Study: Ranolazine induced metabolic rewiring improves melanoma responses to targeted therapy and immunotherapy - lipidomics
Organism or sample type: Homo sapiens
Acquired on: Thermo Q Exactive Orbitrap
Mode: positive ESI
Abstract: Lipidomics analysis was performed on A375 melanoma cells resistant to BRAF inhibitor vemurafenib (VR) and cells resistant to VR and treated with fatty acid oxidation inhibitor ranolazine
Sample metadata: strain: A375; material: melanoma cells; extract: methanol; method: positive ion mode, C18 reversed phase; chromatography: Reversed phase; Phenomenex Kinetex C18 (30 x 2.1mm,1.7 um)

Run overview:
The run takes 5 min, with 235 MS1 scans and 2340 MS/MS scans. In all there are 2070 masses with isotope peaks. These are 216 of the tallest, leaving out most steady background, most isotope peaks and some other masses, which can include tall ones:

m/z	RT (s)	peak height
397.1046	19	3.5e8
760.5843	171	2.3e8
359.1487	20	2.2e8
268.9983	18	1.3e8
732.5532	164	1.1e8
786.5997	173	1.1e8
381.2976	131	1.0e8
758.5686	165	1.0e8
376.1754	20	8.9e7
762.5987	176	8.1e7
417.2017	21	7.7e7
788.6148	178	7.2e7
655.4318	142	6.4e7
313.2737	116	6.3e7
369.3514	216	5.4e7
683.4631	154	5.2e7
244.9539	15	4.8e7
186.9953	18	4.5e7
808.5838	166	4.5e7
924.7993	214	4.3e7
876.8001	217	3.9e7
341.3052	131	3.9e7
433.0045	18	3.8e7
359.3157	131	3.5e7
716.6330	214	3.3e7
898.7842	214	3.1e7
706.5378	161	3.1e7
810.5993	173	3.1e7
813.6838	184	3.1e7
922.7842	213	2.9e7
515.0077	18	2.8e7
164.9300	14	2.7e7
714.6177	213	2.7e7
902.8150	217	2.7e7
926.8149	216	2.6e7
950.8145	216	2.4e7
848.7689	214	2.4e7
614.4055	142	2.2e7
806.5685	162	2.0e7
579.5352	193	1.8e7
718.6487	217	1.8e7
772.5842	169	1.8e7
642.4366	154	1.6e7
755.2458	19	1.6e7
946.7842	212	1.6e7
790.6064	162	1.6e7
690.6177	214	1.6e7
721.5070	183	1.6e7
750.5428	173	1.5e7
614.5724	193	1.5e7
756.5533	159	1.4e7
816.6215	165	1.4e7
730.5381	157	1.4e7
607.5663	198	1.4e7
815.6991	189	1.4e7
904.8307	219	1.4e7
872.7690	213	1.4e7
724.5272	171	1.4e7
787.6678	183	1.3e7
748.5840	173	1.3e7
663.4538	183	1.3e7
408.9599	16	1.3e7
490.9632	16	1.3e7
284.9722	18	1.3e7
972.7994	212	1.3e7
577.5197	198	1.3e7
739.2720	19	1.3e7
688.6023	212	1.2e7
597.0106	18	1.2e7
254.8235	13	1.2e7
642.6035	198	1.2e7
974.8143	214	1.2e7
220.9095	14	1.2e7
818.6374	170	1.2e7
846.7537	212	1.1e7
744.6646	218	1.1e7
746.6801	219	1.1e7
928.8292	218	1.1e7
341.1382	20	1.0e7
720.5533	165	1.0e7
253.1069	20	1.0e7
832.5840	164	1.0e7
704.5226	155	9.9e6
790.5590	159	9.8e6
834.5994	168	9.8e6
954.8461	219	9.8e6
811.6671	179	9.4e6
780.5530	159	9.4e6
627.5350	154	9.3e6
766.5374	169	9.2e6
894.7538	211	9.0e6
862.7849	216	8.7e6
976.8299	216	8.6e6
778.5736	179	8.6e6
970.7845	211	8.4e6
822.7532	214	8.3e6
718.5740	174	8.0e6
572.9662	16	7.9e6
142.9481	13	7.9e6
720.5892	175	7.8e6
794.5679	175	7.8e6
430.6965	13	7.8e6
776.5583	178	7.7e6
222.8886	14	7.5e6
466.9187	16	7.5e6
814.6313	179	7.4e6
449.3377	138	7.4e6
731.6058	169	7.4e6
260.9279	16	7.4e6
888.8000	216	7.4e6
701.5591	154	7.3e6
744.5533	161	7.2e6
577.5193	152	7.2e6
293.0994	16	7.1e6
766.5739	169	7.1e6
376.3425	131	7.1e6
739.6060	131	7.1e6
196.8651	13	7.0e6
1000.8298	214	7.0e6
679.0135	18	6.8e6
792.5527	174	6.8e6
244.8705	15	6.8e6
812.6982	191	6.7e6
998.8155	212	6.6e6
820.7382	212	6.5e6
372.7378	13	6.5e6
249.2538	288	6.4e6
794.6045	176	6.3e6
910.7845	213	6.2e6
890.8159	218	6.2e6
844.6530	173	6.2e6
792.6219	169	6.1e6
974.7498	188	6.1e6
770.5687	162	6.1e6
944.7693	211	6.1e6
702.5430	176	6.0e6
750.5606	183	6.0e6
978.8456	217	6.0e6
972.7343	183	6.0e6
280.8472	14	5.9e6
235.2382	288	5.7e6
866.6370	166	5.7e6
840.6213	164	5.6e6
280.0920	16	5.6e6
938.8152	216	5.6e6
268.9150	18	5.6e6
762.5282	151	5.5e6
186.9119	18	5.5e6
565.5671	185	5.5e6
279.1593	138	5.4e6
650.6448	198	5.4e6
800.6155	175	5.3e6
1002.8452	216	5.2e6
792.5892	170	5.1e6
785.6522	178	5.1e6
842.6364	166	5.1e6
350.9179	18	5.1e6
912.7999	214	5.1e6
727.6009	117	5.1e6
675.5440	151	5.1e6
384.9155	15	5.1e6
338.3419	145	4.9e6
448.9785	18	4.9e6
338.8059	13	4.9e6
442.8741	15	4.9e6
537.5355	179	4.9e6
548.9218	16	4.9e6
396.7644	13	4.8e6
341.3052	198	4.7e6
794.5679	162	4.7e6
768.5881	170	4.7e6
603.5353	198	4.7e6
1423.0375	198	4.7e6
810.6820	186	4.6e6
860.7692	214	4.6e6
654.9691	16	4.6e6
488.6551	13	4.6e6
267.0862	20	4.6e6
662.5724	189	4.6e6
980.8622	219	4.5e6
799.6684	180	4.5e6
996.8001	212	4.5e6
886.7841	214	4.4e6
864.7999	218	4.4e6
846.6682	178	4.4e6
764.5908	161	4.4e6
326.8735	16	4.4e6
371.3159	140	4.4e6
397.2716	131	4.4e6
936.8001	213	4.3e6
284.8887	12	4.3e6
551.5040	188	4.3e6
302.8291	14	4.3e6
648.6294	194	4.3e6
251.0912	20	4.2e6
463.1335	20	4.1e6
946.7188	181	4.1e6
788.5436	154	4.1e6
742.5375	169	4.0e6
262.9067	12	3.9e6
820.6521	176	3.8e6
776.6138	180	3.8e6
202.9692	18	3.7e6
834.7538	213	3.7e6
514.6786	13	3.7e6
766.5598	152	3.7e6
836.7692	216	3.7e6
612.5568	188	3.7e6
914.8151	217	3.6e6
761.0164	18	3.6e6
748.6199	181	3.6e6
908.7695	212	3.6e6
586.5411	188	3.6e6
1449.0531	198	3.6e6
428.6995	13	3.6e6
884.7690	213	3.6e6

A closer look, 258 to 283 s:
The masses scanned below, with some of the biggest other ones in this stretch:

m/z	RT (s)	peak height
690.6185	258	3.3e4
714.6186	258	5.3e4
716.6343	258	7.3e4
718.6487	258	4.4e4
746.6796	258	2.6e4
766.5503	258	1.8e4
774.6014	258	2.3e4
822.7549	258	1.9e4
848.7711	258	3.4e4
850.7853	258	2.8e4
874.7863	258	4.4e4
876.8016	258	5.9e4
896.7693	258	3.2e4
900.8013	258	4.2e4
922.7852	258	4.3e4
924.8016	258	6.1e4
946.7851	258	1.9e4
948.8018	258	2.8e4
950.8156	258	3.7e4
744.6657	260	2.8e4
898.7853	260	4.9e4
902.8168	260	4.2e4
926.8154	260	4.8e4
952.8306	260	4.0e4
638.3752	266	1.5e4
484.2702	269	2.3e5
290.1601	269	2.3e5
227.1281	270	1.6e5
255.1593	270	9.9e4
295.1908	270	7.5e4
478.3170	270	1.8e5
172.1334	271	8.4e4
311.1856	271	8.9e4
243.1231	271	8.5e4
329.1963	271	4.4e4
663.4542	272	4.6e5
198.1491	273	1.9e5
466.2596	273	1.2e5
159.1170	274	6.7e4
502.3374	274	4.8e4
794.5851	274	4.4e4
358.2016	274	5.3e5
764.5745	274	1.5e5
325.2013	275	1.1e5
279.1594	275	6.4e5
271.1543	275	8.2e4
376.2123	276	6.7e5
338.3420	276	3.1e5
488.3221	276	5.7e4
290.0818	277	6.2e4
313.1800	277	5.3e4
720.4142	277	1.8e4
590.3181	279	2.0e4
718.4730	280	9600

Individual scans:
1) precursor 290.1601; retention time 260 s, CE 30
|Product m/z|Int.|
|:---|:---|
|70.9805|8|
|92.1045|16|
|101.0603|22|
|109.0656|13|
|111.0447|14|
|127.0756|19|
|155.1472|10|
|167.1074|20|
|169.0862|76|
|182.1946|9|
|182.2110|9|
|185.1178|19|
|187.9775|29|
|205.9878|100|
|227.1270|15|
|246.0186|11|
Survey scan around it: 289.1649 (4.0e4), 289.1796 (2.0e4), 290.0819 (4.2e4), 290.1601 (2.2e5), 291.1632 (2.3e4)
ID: Ion formula probably C13H24NO6+. The call may need more than this one scan.
Fragment ions: m/z 101.0603 C5H9O2+ (C8H15NO4 lost); m/z 109.0656 C7H9O+ (C6H15NO5 lost); m/z 111.0447 C6H7O2+ (C7H17NO4 lost); m/z 127.0756 C7H11O2+ (C6H13NO4 lost); m/z 167.1074 C10H15O2+ (C3H9NO4 lost); m/z 169.0862 C9H13O3+ (C4H11NO3 lost); m/z 185.1178 C10H17O3+ (C3H7NO3 lost)

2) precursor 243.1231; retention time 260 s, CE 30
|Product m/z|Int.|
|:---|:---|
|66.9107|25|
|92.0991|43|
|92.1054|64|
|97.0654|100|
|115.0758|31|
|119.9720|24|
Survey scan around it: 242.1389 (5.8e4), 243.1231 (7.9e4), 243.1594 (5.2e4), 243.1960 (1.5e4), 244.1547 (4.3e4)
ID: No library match. No formula scored well. Neutral losses: C6H10O4 to 97.0654. Small ions: 97.0654 C6H9O+. The spectrum may be mixed.

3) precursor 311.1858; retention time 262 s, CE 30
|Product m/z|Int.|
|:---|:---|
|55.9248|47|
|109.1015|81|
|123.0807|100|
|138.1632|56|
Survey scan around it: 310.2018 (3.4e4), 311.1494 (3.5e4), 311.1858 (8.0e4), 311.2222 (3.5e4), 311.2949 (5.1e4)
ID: Ion formula probably C17H27O5+. This scan alone may not settle the call. The spectrum may be mixed.
Fragment ions: m/z 109.1015 C8H13+; m/z 123.0807 C8H11O+ (C9H16O4 lost)

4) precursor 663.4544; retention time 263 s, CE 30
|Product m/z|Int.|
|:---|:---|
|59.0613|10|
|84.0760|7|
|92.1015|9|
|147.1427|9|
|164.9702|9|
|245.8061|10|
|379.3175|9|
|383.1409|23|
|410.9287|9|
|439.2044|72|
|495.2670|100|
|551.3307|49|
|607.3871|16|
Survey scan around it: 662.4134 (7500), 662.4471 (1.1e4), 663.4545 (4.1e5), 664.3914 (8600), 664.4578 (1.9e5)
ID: Likely Tris(2,4-di-tert-butylphenyl)phosphate, CC(C)(C)c1ccc(OP(=O)(Oc2ccc(C(C)(C)C)cc2C(C)(C)C)Oc2ccc(C(C)(C)C)cc2C(C)(C)C)c(C(C)(C)C)c1 (C42H63O4P, [M+H]+). Class: Organic phosphoric acids and derivatives.
Possible structures for C42H63O4P [M+H]+ (probability): 0.76 Tris(2,4-di-tert-butylphenyl)phosphate, CC(C)(C)c1ccc(OP(=O)(Oc2ccc(C(C)(C)C)cc2C(C)(C)C)Oc2ccc(C(C)(C)C)cc2C(C)(C)C)c(C(C)(C)C)c1; 0.04 tris(3,5-ditert-butylphenyl) phosphate, CC(C)(C)c1cc(OP(=O)(Oc2cc(C(C)(C)C)cc(C(C)(C)C)c2)Oc2cc(C(C)(C)C)cc(C(C)(C)C)c2)cc(C(C)(C)C)c1; 0.20 something else
Fragment ions: m/z 383.1409 C22H24O4P+; m/z 439.2044 C26H32O4P+; m/z 495.2670 C30H40O4P+ (C12H24 lost); m/z 551.3307 C34H48O4P+ (C8H16 lost)

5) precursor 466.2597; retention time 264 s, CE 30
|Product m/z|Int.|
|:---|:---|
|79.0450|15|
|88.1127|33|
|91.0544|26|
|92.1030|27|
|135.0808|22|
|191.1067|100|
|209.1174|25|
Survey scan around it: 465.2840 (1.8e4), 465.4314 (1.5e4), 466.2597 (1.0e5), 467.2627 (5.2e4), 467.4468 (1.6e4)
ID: Composition C28H36NO5+; not identified further.

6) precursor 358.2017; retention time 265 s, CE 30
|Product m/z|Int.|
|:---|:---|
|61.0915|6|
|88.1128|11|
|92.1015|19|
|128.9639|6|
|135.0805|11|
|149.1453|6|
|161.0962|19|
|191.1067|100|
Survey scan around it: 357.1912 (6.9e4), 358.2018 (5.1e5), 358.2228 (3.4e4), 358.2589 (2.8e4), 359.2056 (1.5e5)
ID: Composition C21H28NO4+; not identified further. This scan alone may not settle the call.

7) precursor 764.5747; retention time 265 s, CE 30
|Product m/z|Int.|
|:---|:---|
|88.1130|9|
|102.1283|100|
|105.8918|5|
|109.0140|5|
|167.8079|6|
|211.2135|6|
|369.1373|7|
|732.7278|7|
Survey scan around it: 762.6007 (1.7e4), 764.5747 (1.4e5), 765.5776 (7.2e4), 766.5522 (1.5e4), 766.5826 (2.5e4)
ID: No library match. No formula scored well. Small ions: 102.1283 C6H16N+, 88.1130 C5H14N+.

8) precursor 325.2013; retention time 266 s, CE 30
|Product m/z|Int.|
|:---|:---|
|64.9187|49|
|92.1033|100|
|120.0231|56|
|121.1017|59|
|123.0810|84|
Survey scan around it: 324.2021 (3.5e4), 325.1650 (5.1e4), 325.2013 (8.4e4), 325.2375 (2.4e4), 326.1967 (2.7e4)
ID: Ion formula probably C18H29O5+. This scan alone may not settle the call. Much of the strong signal is not assigned to this ion. The spectrum may be mixed.

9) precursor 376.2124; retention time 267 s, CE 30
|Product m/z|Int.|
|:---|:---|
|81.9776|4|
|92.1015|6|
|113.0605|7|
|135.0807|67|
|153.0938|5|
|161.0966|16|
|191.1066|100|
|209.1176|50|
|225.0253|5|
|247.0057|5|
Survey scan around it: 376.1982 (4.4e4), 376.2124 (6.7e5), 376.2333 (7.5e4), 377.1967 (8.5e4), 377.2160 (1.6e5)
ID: Likely Bisphenol A (2,3-dihydroxypropyl) glycidyl ether, CC(C)(c1ccc(OCC(O)CO)cc1)c1ccc(OCC2CO2)cc1 (C21H26O5, [M+NH4]+).
Possible structures for C21H26O5 [M+NH4]+ (probability): 0.88 Bisphenol A (2,3-dihydroxypropyl) glycidyl ether, CC(C)(c1ccc(OCC(O)CO)cc1)c1ccc(OCC2CO2)cc1; 0.12 something else
Fragment ions: m/z 113.0605 C6H9O2+; m/z 135.0807 C9H11O+; m/z 161.0966 C11H13O+; m/z 209.1176 C12H17O3+ (*C(C)(C)c1ccc(OCC(O)CO)cc1)

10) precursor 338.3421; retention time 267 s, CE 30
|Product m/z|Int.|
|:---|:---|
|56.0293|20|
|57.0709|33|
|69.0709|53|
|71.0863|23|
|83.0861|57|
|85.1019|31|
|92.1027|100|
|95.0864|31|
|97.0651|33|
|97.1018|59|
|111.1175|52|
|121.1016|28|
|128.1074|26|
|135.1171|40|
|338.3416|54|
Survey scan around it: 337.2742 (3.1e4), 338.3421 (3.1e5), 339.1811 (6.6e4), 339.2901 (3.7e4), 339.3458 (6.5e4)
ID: Composition C22H44NO+; not identified further.
Fragment ions: m/z 57.0709 C4H9+; m/z 69.0709 C5H9+; m/z 71.0863 C5H11+; m/z 83.0861 C6H11+; m/z 85.1019 C6H13+; m/z 95.0864 C7H11+; m/z 97.0651 C6H9O+; m/z 97.1018 C7H13+; m/z 111.1175 C8H15+; m/z 121.1016 C9H13+; m/z 128.1074 C7H14NO+; m/z 135.1171 C10H15+; m/z 338.3416 C22H44NO+ precursor

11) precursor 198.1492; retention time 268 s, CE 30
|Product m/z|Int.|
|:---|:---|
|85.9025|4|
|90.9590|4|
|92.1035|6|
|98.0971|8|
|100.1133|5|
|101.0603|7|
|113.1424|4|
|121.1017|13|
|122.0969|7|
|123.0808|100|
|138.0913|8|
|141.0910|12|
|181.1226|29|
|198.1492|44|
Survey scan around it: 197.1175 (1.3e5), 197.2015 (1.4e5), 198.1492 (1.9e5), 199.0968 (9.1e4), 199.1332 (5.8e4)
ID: Composition C11H20NO2+; not identified further.
Fragment ions: m/z 98.0971 C6H12N+ (C5H8O2 lost); m/z 100.1133 C6H14N+ (C5H6O2 lost); m/z 101.0603 C5H9O2+ (C6H11N lost); m/z 121.1017 C9H13+ (C2H7NO2 lost); m/z 122.0969 C8H12N+ (C3H8O2 lost); m/z 123.0808 C8H11O+ (C3H9NO lost); m/z 138.0913 C8H12NO+ (C3H8O lost); m/z 141.0910 C8H13O2+ (C3H7N lost); m/z 181.1226 C11H17O2+ (NH3 lost); m/z 198.1492 C11H20NO2+ precursor

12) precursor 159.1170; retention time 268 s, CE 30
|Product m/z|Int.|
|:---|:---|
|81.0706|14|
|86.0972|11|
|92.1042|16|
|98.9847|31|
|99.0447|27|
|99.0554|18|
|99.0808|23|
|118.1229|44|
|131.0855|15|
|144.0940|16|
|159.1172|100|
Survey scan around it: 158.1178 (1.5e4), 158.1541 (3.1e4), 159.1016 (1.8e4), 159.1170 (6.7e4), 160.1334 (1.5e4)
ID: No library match. No formula scored well. Neutral losses: C2H4 to 131.0855, C6H6 to 81.0706. Small ions: 131.0855 C10H11+, 81.0706 C6H9+. The spectrum may be mixed.

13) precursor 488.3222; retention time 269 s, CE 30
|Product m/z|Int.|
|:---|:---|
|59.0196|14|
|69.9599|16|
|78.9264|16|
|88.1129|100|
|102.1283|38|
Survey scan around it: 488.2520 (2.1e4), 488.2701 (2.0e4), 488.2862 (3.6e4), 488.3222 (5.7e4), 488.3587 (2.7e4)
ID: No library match. Formula candidates: C25H46NO8+ 0.56. Small ions: 102.1283 C6H16N+, 88.1129 C5H14N+. The spectrum may be mixed.

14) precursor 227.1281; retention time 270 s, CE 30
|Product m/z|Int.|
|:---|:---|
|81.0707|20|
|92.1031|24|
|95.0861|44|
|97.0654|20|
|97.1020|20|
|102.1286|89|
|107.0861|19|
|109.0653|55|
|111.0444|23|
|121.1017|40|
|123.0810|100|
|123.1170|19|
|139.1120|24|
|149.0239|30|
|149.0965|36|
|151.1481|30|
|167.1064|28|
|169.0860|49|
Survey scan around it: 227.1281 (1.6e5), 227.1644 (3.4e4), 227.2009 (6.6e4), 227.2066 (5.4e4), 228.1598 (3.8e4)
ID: Ion C12H19O4+, likely [M+H]+ of C12H18O4; structure open.
Fragment ions: m/z 81.0707 C6H9+ (C6H10O4 lost); m/z 95.0861 C7H11+ (C5H8O4 lost); m/z 97.0654 C6H9O+ (C6H10O3 lost); m/z 97.1020 C7H13+ (C5H6O4 lost); m/z 107.0861 C8H11+ (C4H8O4 lost); m/z 109.0653 C7H9O+ (C5H10O3 lost); m/z 111.0444 C6H7O2+ (C6H12O2 lost); m/z 121.1017 C9H13+ (C3H6O4 lost); m/z 123.0810 C8H11O+ (C4H8O3 lost); m/z 123.1170 C9H15+ (C3H4O4 lost); m/z 139.1120 C9H15O+ (C3H4O3 lost); m/z 149.0965 C10H13O+ (C2H6O3 lost); m/z 169.0860 C9H13O3+ (C3H6O lost)

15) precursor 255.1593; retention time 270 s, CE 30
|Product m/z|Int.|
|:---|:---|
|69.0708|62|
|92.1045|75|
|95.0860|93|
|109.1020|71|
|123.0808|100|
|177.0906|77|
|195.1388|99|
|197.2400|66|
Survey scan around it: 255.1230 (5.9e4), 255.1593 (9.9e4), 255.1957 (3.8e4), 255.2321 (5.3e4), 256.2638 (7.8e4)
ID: Composition C14H23O4+; not identified further. This scan alone may not settle the call. The spectrum may be mixed.
Possible structures for C14H22O4 [M+H]+ (probability): 0.08 CCC1(C(C)C)OC(=O)C(=C(C)OC(C)=O)C1C; 0.03 10-acetyloxy-4,8-dimethyldeca-3,8-dienoic acid, CC(=O)OCC=C(C)CCCC(C)=CCC(=O)O; 0.03 CC(=O)OC1(C)CCC(C2(C)CCC(=O)O2)C1C (in silico); 0.86 something else
Fragment ions: m/z 69.0708 C5H9+ (C9H14O4 lost); m/z 95.0860 C7H11+ (C7H12O4 lost); m/z 109.1020 C8H13+ (C6H10O4 lost); m/z 123.0808 C8H11O+ (C6H12O3 lost); m/z 195.1388 C12H19O2+ (C2H4O2 lost)

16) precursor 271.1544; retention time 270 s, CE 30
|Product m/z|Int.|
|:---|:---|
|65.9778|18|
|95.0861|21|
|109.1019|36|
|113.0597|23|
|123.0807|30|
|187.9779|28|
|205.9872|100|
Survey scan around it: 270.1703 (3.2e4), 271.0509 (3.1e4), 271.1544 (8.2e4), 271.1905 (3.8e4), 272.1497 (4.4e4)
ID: Ion formula probably C14H23O5+. This ion alone may not settle the call. Much of the strong signal is not assigned to this ion. The spectrum may be mixed.

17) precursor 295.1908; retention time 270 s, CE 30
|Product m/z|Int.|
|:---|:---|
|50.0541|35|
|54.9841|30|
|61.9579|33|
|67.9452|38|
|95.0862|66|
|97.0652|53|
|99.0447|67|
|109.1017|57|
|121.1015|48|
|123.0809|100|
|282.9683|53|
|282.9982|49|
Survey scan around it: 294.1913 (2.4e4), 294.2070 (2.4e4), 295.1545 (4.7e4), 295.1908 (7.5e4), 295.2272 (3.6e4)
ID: Ion formula probably C17H27O4+. The spectrum may be mixed.
Possible structures for C17H26O4 [M+H]+ (probability): 0.16 Phytuberin, CC(=O)OC(C)(C)C1CCC2(C)COC3(C)C=COC23C1; 0.84 something else
Fragment ions: m/z 95.0862 C7H11+; m/z 97.0652 C6H9O+ (C11H18O3 lost); m/z 99.0447 C5H7O2+ (C12H20O2 lost); m/z 109.1017 C8H13+ (C9H14O4 lost); m/z 121.1015 C9H13+ (C8H14O4 lost); m/z 123.0809 C8H11O+ (C9H16O3 lost)

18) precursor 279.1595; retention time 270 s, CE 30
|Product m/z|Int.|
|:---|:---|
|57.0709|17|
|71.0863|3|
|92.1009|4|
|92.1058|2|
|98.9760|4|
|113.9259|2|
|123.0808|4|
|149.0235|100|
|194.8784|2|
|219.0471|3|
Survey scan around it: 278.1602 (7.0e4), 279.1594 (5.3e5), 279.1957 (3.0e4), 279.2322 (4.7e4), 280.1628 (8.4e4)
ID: [M+H]+ of C16H22O4; best candidate, uncertain: MEHP, CCCCC(CC)COC(=O)c1ccccc1C(=O)O.
Possible structures for C16H22O4 [M+H]+ (probability): 0.53 MEHP, CCCCC(CC)COC(=O)c1ccccc1C(=O)O; 0.08 Dibutyl phthalate, CCCCOC(=O)c1ccccc1C(=O)OCCCC; 0.06 Octyl hydrogen phthalate, CCCCCCCCOC(=O)c1ccccc1C(=O)O; 0.04 Diisobutyl phthalate, CC(C)COC(=O)c1ccccc1C(=O)OCC(C)C; 0.29 something else
Fragment ions: m/z 57.0709 C4H9+; m/z 123.0808 C8H11O+ (C8H12O3 lost); m/z 149.0235 C8H5O3+ (C8H18O lost)

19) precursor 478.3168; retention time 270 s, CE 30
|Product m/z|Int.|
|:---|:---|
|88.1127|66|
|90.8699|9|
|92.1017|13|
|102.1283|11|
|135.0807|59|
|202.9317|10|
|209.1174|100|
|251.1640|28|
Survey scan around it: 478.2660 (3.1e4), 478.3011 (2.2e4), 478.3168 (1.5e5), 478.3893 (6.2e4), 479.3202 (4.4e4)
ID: Ion formula probably C27H44NO6+. Class: Benzene and substituted derivatives.
Fragment ions: m/z 135.0807 C9H11O+; m/z 209.1174 C12H17O3+

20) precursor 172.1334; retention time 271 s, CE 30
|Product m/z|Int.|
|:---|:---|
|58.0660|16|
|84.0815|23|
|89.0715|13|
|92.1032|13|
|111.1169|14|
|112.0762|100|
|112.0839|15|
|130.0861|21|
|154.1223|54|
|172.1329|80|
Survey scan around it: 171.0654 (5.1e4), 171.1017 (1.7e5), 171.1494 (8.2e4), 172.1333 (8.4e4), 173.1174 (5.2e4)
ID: Ion formula probably C9H18NO2+. The call may need more than this one scan.
Fragment ions: m/z 58.0660 C3H8N+ (C6H10O2 lost); m/z 84.0815 C5H10N+ (C4H8O2 lost); m/z 111.1169 C8H15+ (CH3NO2 lost); m/z 112.0762 C6H10NO+ (C3H8O lost); m/z 130.0861 C6H12NO2+ (C3H6 lost); m/z 172.1329 C9H18NO2+ precursor

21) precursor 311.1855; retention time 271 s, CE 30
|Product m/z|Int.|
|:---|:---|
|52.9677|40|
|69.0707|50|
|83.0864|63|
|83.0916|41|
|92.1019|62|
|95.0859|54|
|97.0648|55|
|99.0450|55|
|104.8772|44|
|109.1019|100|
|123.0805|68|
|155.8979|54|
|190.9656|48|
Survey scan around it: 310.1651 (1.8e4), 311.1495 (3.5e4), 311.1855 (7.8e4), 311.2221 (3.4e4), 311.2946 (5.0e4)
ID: Ion formula probably C17H27O5+. The spectrum may be mixed.
Fragment ions: m/z 69.0707 C5H9+; m/z 83.0864 C6H11+; m/z 95.0859 C7H11+; m/z 97.0648 C6H9O+; m/z 99.0450 C5H7O2+; m/z 109.1019 C8H13+; m/z 123.0805 C8H11O+ (C9H16O4 lost)

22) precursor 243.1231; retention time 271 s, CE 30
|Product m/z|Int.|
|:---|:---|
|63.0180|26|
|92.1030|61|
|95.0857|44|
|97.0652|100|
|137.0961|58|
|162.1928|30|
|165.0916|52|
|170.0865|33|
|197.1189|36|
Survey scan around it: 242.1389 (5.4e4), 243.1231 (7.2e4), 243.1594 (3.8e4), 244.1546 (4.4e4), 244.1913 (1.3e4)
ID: Ion formula probably C12H19O5+. The spectrum may be mixed.
Possible structures for C12H18O5 [M+H]+ (probability): 0.14 3-[(1R)-1-methoxycarbonyl-2-oxocyclohexyl]butanoic acid, COC(=O)C1(C(C)CC(=O)O)CCCCC1=O; 0.86 something else
Fragment ions: m/z 95.0857 C7H11+ (C5H8O5 lost); m/z 97.0652 C6H9O+ (C6H10O4 lost); m/z 137.0961 C9H13O+ (C3H6O4 lost); m/z 165.0916 C10H13O2+ (C2H6O3 lost); m/z 197.1189 C11H17O3+ (CH2O2 lost)

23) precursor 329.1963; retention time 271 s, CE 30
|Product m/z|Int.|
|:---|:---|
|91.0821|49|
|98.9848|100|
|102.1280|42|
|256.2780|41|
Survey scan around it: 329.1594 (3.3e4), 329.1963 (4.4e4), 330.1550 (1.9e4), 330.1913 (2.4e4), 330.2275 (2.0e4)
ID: Ion formula probably C17H29O6+. This ion alone may not settle the call. Much of the strong signal is not assigned to this ion. The spectrum may be mixed.

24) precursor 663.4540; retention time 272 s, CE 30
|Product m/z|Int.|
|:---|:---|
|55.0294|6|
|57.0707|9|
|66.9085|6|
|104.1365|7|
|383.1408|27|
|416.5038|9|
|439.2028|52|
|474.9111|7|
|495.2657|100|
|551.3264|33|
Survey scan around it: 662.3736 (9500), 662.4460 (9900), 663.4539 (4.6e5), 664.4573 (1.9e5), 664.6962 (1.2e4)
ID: Composition C42H64O4P+; not identified further. This scan alone may not settle the call.

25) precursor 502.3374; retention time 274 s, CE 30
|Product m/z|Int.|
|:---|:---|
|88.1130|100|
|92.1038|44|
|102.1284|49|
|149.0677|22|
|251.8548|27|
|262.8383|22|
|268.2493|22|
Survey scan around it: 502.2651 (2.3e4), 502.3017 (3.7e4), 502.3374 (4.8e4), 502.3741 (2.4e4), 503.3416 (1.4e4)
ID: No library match. No formula scored well. Small ions: 102.1284 C6H16N+, 88.1130 C5H14N+. The spectrum may be mixed.

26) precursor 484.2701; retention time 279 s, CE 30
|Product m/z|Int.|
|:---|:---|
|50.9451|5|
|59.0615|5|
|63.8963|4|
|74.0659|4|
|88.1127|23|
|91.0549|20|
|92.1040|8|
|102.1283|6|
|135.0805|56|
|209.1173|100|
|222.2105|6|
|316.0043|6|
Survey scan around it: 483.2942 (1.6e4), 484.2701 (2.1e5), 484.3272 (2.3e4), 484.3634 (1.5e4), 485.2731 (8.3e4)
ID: Composition C28H38NO6+; not identified further.
Fragment ions: m/z 91.0549 C7H7+; m/z 135.0805 C9H11O+; m/z 209.1173 C12H17O3+

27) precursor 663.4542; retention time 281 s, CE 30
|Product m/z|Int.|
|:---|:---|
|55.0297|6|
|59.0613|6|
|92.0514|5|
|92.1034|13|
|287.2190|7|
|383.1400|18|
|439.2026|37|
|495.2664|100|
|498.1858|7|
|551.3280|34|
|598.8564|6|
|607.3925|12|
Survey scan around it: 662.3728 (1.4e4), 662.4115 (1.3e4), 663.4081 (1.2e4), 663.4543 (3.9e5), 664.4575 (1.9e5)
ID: [M+H]+ of Tris(2,4-di-tert-butylphenyl)phosphate (C42H63O4P); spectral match. CC(C)(C)c1ccc(OP(=O)(Oc2ccc(C(C)(C)C)cc2C(C)(C)C)Oc2ccc(C(C)(C)C)cc2C(C)(C)C)c(C(C)(C)C)c1.
Fragment ions: m/z 495.2664 C30H40O4P+ (C12H24 lost); m/z 607.3925 C38H56O4P+ (C4H8 lost)

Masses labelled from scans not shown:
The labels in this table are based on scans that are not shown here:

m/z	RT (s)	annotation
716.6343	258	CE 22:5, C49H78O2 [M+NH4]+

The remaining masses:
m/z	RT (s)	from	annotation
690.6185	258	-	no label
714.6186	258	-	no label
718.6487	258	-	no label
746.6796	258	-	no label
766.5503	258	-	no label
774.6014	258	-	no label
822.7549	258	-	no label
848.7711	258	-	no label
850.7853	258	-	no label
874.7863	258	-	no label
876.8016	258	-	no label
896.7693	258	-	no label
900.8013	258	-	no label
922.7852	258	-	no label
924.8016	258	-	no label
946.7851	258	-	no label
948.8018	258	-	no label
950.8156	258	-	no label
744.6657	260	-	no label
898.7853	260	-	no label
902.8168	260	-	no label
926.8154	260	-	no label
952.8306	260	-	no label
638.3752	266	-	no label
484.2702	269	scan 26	C28H38NO6+
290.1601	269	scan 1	tentatively C13H24NO6+
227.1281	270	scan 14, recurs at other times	probably C12H18O4 [M+H]+ (perhaps background, or a peak's tail)
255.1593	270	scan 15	probably C14H23O4+ (the spectrum may be mixed)
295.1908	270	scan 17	tentatively C17H27O4+ (the spectrum may be mixed)
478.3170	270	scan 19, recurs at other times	tentatively C27H44NO6+ (perhaps background, or a peak's tail)
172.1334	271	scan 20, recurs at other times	tentatively C9H18NO2+ (perhaps background, or a peak's tail)
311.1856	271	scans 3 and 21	tentatively C17H27O5+ (the spectrum may be mixed)
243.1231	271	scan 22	tentatively C12H19O5+ (the spectrum may be mixed)
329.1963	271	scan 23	tentatively C17H29O6+ (the spectrum may be mixed)
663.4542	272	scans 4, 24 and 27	likely Tris(2,4-di-tert-butylphenyl)phosphate, C42H63O4P [M+H]+, usually a lab contaminant
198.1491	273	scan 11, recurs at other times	C11H20NO2+ (perhaps background, or a peak's tail)
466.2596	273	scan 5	probably C28H36NO5+
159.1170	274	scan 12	no label
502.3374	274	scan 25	no label
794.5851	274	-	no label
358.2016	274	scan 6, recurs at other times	probably C21H28NO4+ (perhaps background, or a peak's tail)
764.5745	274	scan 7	no label
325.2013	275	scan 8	tentatively C18H29O5+ (the spectrum may be mixed)
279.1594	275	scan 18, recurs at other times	tentatively MEHP, C16H22O4 [M+H]+, usually a lab contaminant (perhaps background, or a peak's tail)
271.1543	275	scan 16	tentatively C14H23O5+ (the spectrum may be mixed)
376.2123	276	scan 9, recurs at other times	likely Bisphenol A (2,3-dihydroxypropyl) glycidyl ether, C21H26O5 [M+NH4]+, usually a lab contaminant (perhaps background, or a peak's tail)
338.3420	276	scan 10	C22H44NO+
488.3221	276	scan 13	no label
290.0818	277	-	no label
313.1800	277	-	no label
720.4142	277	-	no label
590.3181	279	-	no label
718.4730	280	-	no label